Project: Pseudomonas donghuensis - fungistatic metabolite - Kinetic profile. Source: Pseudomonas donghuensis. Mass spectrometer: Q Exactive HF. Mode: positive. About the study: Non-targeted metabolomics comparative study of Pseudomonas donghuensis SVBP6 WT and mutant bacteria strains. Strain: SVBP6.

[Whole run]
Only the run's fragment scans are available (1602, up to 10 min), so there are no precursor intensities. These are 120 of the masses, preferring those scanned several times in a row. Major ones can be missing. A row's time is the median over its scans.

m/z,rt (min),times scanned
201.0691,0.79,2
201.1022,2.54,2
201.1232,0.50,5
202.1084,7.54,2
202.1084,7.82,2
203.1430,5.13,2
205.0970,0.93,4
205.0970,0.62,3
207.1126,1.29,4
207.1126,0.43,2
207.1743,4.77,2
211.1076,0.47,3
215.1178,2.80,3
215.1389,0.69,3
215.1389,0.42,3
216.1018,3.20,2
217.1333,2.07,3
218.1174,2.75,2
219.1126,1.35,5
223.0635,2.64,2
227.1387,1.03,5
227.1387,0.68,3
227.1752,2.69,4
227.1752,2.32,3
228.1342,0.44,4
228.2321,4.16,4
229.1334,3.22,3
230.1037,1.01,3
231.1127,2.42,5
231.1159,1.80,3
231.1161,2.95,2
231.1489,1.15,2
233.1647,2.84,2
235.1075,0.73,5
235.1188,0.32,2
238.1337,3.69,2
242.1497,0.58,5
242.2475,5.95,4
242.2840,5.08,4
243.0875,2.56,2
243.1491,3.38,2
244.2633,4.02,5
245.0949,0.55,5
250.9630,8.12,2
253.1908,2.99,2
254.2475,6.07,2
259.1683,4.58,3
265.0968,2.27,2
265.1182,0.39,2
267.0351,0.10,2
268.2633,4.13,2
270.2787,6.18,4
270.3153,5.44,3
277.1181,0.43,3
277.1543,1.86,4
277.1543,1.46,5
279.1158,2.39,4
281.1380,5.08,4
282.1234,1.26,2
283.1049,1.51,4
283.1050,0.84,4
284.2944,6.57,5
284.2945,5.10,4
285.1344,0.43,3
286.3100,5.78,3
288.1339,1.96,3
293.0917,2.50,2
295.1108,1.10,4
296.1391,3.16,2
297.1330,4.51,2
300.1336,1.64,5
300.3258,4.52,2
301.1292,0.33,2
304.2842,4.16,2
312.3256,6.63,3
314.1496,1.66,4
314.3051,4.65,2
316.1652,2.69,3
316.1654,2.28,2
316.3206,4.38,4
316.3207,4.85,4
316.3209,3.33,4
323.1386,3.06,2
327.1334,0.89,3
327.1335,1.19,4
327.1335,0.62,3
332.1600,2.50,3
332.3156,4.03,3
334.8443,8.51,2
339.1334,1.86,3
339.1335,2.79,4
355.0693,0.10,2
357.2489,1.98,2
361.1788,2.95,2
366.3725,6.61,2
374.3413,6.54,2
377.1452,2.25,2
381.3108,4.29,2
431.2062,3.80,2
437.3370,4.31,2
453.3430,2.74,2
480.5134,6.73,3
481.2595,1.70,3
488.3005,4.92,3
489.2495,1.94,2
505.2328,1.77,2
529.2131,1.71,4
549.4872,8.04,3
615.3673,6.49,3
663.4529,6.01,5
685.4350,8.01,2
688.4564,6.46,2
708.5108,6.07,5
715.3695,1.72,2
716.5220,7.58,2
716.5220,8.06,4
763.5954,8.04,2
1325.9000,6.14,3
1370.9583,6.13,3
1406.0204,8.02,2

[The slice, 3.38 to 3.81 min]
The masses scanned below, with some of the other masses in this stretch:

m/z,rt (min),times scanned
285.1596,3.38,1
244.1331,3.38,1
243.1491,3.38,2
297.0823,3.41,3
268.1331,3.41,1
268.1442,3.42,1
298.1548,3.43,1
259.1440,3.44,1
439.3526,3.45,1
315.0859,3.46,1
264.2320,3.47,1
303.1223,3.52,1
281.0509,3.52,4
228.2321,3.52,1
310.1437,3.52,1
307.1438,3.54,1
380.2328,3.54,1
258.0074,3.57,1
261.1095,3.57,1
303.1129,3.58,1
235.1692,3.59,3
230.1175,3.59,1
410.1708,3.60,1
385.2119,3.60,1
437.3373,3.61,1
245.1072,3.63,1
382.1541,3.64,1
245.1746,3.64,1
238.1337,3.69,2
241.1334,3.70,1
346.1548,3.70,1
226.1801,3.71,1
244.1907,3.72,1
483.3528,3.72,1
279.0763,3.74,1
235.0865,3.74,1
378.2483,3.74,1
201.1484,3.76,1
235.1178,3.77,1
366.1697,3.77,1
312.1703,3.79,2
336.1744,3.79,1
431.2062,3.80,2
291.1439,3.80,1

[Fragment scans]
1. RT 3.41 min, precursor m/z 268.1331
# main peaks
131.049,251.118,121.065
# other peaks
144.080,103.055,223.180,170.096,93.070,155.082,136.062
Fragments: 170.096 C12H12N+, 144.080 C10H10N+, 131.049 C9H7O+, 121.065 C8H9O+, 103.055 C8H7+, 93.070 C7H9+. [M+H]+ of C17H17NO2; best candidate, uncertain: N-trans-cinnamoyltyramine, O=C(C=Cc1ccccc1)NCCc1ccc(O)cc1. Likely class: Cinnamic acids and derivatives.
Possible structures for C17H17NO2 [M+H]+ (probability): N-trans-cinnamoyltyramine, O=C(C=Cc1ccccc1)NCCc1ccc(O)cc1: 0.68; other: 0.32

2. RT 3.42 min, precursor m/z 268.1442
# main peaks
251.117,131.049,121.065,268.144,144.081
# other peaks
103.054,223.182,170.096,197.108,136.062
Composition C16H18N3O+; not identified further.

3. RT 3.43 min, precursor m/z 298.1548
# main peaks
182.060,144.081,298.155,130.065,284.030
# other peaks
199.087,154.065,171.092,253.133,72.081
Fragment formulas: 199.087 C12H11N2O+, 182.060 C12H8NO+, 171.092 C11H11N2+, 154.065 C11H8N+, 144.081 C10H10N+, 130.065 C9H8N+. C17H20N3O2+; most likely C17H19N3O2 as [M+H]+. No structure assigned.
Possible structures for C17H19N3O2 [M+H]+ (probability): CC(C)C1NC(=O)C2Cc3c([nH]c4ccccc34)CN2C1=O: 0.38; CCCN1CC(=O)N2Cc3[nH]c4ccccc4c3CC2C1=O: 0.18; other: 0.44

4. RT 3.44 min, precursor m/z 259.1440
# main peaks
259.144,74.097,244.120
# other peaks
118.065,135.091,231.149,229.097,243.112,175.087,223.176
Fragments: 231.149 C14H19N2O+, 135.091 C8H11N2+, 118.065 C8H8N+, 74.097 C4H12N+. Composition C15H19N2O2+; not identified further.

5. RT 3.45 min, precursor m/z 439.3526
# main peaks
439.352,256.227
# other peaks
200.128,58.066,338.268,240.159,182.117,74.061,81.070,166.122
[M+H]+ of C25H46N2O4; best candidate, uncertain: CC1(C)CC2(CC(C)(C)N1)OC1(CCCCCCCCCCC1)N(CC(O)CO)C2=O. Likely class: Azaspirodecane derivatives.
Possible structures for C25H46N2O4 [M+H]+ (probability): CC1(C)CC2(CC(C)(C)N1)OC1(CCCCCCCCCCC1)N(CC(O)CO)C2=O: 0.62; other: 0.38

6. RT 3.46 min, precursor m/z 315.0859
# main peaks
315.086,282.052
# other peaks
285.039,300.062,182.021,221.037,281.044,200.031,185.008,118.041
Fragment formulas: 285.039 C15H9O6+, 281.044 C16H9O5+, 185.008 C7H5O6+. C17H15O6+; most likely C17H14O6 as [M+H]+. No structure assigned.

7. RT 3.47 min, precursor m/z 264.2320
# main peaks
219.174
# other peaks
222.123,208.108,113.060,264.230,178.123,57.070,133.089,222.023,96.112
Fragments: 219.174 C15H23O+, 178.123 C11H16NO+, 57.070 C4H9+. Composition C17H30NO+; not identified further.

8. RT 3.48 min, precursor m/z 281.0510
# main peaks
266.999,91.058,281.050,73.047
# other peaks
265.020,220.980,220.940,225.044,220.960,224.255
Likely siloxane background ion.

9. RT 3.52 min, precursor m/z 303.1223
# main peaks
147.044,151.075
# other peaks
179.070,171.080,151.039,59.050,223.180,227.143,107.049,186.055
C17H19O5+; most likely C17H18O5 as [M+H]+. No structure assigned.
Possible structures for C17H18O5 [M+H]+ (probability): 1,2-bis(4-hydroxy-3-methoxyphenyl)propan-1-one, COc1cc(C(=O)C(C)c2ccc(O)c(OC)c2)ccc1O: 0.35; 2-methoxy-5-[1-(6-methoxy-1,3-benzodioxol-5-yl)ethyl]phenol, COc1ccc(C(C)c2cc3c(cc2OC)OCO3)cc1O: 0.05; other: 0.60

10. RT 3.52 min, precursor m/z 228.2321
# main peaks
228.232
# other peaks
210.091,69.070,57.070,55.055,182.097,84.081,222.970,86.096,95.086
Composition C14H30NO+; not identified further.
Possible structures for C14H29NO [M+H]+ (probability): Tetradecanamide, CCCCCCCCCCCCCC(N)=O: 0.15; other: 0.85

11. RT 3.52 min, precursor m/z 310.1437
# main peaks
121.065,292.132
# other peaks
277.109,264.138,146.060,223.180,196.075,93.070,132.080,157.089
C19H20NO3+; most likely C19H19NO3 as [M+H]+. No structure assigned.

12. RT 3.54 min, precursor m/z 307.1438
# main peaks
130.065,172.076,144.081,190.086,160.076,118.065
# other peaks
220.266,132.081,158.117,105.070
Marker ions: 130.065 indolylmethyl (quinolinium). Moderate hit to Fusarindole B, OCC(O)C(c1c[nH]c2ccccc12)c1c[nH]c2ccccc12; C19H18N2O2 as [M+H]+. The formula is firmer than the structure.

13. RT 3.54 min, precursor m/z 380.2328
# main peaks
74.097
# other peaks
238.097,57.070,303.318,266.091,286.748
Candidate ion formulas, none certain: C23H30N3O2+ 0.56. The first would be C23H29N3O2 as [M+H]+. Assuming C23H30N3O2+: peaks explained: 238.097 C14H12N3O+, 74.097 C4H12N+, 57.070 C4H9+.

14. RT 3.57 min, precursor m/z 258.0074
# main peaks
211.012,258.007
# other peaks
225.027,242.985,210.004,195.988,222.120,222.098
Likely metal adduct ion.

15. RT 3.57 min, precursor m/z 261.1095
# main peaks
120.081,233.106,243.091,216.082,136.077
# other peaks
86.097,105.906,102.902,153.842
Low-mass fragments fit 120.081 C8H10N+, 86.097 C5H12N+.

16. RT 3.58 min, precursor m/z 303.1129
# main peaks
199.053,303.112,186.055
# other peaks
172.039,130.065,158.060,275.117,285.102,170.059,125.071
Composition C19H15N2O2+; not identified further.

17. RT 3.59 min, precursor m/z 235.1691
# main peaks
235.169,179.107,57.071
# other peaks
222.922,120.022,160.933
C15H23O2+; most likely C15H22O2 as [M+H]+. No structure assigned.
Possible structures for C15H22O2 [M+H]+ (probability): 3,5-Ditert-butyl-4-hydroxybenzaldehyde, CC(C)(C)c1cc(C=O)cc(C(C)(C)C)c1O: 0.36; 3,5-Di-tert-butylsalicylaldehyde, CC(C)(C)c1cc(C=O)c(O)c(C(C)(C)C)c1: 0.06; other: 0.58

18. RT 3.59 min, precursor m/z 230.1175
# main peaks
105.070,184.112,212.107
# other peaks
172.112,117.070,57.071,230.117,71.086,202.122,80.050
Peaks explained: 212.107 C14H14NO+, 184.112 C13H14N+, 105.070 C8H9+. C14H16NO2+; most likely C14H15NO2 as [M+H]+. No structure assigned.

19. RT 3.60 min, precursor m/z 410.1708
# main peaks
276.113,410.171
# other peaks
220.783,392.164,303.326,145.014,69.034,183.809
Tentative composition C22H24N3O5+.
Possible structures for C22H23N3O5 [M+H]+ (probability): CCOc1cc(-c2nc(C)c(C(C)=O)n2O)ccc1OCC(=O)Nc1ccccc1: 0.27; other: 0.73

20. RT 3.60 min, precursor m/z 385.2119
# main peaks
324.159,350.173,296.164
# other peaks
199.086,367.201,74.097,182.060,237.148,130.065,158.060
Mass differences fit H2O to 367.201. Peaks explained: 367.201 C22H27N2O3+, 324.159 C20H22NO3+, 296.164 C19H22NO2+, 199.086 C12H11N2O+, 182.060 C12H8NO+, 74.097 C4H12N+. Tentative composition C22H29N2O4+.

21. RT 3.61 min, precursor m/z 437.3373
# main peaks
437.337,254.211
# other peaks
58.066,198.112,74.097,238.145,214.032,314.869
Fragments: 254.211 C15H28NO2+, 58.066 C3H8N+. Tentative composition C25H45N2O4+.
Possible structures for C25H44N2O4 [M+H]+ (probability): CC1(C)CC2(CC(C)(C)N1)OC1(CCCCCCCCCCC1)N(CCC(=O)O)C2=O: 0.17; other: 0.83

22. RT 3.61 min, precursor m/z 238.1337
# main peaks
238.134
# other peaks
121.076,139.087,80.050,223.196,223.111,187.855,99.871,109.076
C15H16N3+; most likely C15H15N3 as [M+H]+. No structure assigned.
Possible structures for C15H15N3 [M+H]+ (probability): Cc1cnc(Cc2c[nH]c3ccccc23)c(C)n1 (in silico): 0.08; Cc1cnc(C)c(Cc2c[nH]c3ccccc23)n1 (in silico): 0.07; other: 0.85

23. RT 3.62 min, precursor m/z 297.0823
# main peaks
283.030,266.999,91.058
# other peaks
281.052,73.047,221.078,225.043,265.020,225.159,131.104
Reads as iron adduct ion (FeC10H25O4S+).

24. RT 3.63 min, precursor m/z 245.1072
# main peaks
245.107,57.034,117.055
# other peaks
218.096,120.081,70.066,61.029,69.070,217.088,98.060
Mass differences fit HCN to 218.096. Composition C17H13N2+; not identified further. This scan alone may not settle the call.

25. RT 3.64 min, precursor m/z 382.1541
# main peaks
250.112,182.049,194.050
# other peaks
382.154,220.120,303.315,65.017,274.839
Mass differences fit C5H8O4 to 250.112. Likely CSc1nc(NCC=C(C)C)c2ncn(C3OC(CO)C(O)C3O)c2n1 (C16H23N5O4S, [M+H]+). Likely class: Purine nucleosides.
Possible structures for C16H23N5O4S [M+H]+ (probability): CSc1nc(NCC=C(C)C)c2ncn(C3OC(CO)C(O)C3O)c2n1: 0.77; other: 0.23

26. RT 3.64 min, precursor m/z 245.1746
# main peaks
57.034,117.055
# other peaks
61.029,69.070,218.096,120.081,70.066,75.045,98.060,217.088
Low-mass fragments fit 120.081 C8H10N+, 117.055 C5H9O3+, 70.066 C4H8N+, 69.070 C5H9+.

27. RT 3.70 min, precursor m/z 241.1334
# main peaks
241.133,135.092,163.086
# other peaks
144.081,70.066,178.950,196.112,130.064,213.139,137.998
Mass differences fit CH3NO to 196.112, C6H6 to 163.086. [M+H]+ of C15H16N2O; best candidate, uncertain: proline 2-naphthylamide, O=C(Nc1ccc2ccccc2c1)C1CCCN1.
Possible structures for C15H16N2O [M+H]+ (probability): proline 2-naphthylamide, O=C(Nc1ccc2ccccc2c1)C1CCCN1: 0.53; other: 0.47

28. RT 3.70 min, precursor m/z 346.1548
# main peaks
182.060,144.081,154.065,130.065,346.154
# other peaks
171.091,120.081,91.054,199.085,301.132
Tentatively O=C1NC(Cc2ccccc2)C(=O)N2Cc3[nH]c4ccccc4c3CC12 or a related isomer (C21H19N3O2, [M+H]+).

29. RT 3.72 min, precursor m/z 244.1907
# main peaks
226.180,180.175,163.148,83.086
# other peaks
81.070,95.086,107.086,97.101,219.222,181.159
C13H26NO3+; most likely C13H25NO3 as [M+H]+. No structure assigned. Likely class: Fatty Acyls.
Possible structures for C13H25NO3 [M+H]+ (probability): 13-amino-13-oxotridecanoic acid, NC(=O)CCCCCCCCCCCC(=O)O (in silico): 0.21; other: 0.79

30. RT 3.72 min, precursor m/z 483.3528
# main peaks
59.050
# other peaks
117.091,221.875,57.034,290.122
[M+H]+ of C24H50O9; probably PPG (8), CC(O)COC(C)COC(C)COC(C)COC(C)COC(C)COC(C)COC(C)CO or a near isomer. Likely class: Organooxygen compounds.
Possible structures for C24H50O9 [M+H]+ (probability): PPG (8), CC(O)COC(C)COC(C)COC(C)COC(C)COC(C)COC(C)COC(C)CO: 0.44; CC(O)COC(C)COC(C)COC(C)COCC(C)OCC(C)OCC(C)OCC(C)O: 0.04; CC(O)COCC(C)OC(C)(C)OC(C)COCC(C)OC(C)(C)OC(C)COCC(C)O: 0.03; other: 0.49

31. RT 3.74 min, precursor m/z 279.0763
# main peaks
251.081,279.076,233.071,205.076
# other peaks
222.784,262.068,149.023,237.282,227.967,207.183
C16H11N2O3+; most likely C16H10N2O3 as [M+H]+. No structure assigned.
Possible structures for C16H10N2O3 [M+H]+ (probability): 1-(furan-3-yl)-9H-pyrido[3,4-b]indole-3-carboxylic acid, O=C(O)c1cc2c([nH]c3ccccc32)c(-c2ccoc2)n1: 0.24; Dehydroxymethylflazine, O=C(O)c1cc2c([nH]c3ccccc32)c(-c2ccco2)n1: 0.23; O=C(O)C(=O)c1c[nH]c2c1ccc1c3ccccc3[nH]c12: 0.04; 11-oxo-5,10-dihydroindolo[3,2-b]quinoline-9-carboxylic acid, O=C(O)c1cccc2c1[nH]c1c(=O)c3ccccc3[nH]c12: 0.03; other: 0.46

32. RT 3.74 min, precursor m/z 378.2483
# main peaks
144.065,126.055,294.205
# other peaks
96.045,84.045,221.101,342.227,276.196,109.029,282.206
Assigned product ions: 144.065 C6H10NO3+, 126.055 C6H8NO2+, 96.045 C5H6NO+, 84.045 C4H6NO+. C18H36NO7+; most likely C18H35NO7 as [M+H]+. No structure assigned.
Possible structures for C18H35NO7 [M+H]+ (probability): CCCCCCCCCC(O)CC(=O)NC1C(O)OC(CO)C(O)C1O (in silico): 0.15; CCCCCCCCCC(O)CC(=O)NC(C=O)C(O)C(O)C(O)CO: 0.09; CCCCCCCCCCC(O)C(=O)NC1C(O)OC(CO)C(O)C1O (in silico): 0.03; other: 0.73

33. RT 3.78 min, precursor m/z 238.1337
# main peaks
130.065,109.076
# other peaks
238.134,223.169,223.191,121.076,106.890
Assigned ions: 130.065 C9H8N+, 109.076 C6H9N2+. C15H16N3+; most likely C15H15N3 as [M+H]+. No structure assigned. Likely class: Indoles and derivatives.

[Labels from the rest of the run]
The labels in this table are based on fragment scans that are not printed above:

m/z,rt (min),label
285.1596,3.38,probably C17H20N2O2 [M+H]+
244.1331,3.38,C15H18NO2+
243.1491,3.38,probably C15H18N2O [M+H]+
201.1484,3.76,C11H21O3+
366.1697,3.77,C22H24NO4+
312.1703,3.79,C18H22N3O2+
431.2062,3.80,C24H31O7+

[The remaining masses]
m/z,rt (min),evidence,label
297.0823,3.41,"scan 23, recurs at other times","probably an iron adduct ion (perhaps background, or a peak's tail)"
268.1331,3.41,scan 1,"tentatively N-trans-cinnamoyltyramine, C17H17NO2 [M+H]+"
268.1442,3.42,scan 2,C16H18N3O+
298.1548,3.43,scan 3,probably C17H19N3O2 [M+H]+
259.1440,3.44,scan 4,C15H19N2O2+
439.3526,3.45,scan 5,"tentatively CC1(C)CC2(CC(C)(C)N1)OC1(CCCCCCCCCCC1)N(CC(O)CO)C2=O, C25H46N2O4 [M+H]+, usually a lab contaminant"
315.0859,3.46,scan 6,probably C17H14O6 [M+H]+
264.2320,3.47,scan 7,C17H30NO+
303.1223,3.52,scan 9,probably C17H18O5 [M+H]+
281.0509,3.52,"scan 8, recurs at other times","probably a siloxane background ion (perhaps background, or a peak's tail)"
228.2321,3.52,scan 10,C14H30NO+
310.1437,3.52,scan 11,probably C19H19NO3 [M+H]+
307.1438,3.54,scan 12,"tentatively Fusarindole B or an isomer, C19H18N2O2 [M+H]+"
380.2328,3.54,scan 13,unlabelled
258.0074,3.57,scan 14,probably a metal adduct ion
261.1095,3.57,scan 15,unlabelled
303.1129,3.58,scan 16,C19H15N2O2+
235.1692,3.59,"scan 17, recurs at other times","probably C15H22O2 [M+H]+ (perhaps background, or a peak's tail)"
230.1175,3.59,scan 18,probably C14H15NO2 [M+H]+
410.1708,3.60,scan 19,tentatively C22H24N3O5+
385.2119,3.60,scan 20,tentatively C22H29N2O4+
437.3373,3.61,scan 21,tentatively C25H45N2O4+
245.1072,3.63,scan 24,probably C17H13N2+
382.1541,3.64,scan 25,"likely CSc1nc(NCC=C(C)C)c2ncn(C3OC(CO)C(O)C3O)c2n1, C16H23N5O4S [M+H]+"
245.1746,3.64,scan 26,unlabelled
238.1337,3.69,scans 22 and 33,probably C15H15N3 [M+H]+
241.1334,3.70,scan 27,"tentatively proline 2-naphthylamide, C15H16N2O [M+H]+"
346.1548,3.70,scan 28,"tentatively O=C1NC(Cc2ccccc2)C(=O)N2Cc3[nH]c4ccccc4c3CC12 or an isomer, C21H19N3O2 [M+H]+"
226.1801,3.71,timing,probably [M+H-H2O]+ of the molecule that gives 244.1907 (C13H25NO3)
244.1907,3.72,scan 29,probably C13H25NO3 [M+H]+
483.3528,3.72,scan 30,"likely PPG (8) or an isomer, C24H50O9 [M+H]+, usually a lab contaminant"
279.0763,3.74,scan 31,probably C16H10N2O3 [M+H]+
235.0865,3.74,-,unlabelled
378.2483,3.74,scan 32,probably C18H35NO7 [M+H]+
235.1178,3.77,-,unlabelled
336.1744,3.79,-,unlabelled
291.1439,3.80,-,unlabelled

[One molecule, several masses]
- At 3.72 min, 2 masses probably come from one molecule, C13H25NO3: 244.1907 [M+H]+ and 226.1801 [M+H-H2O]+.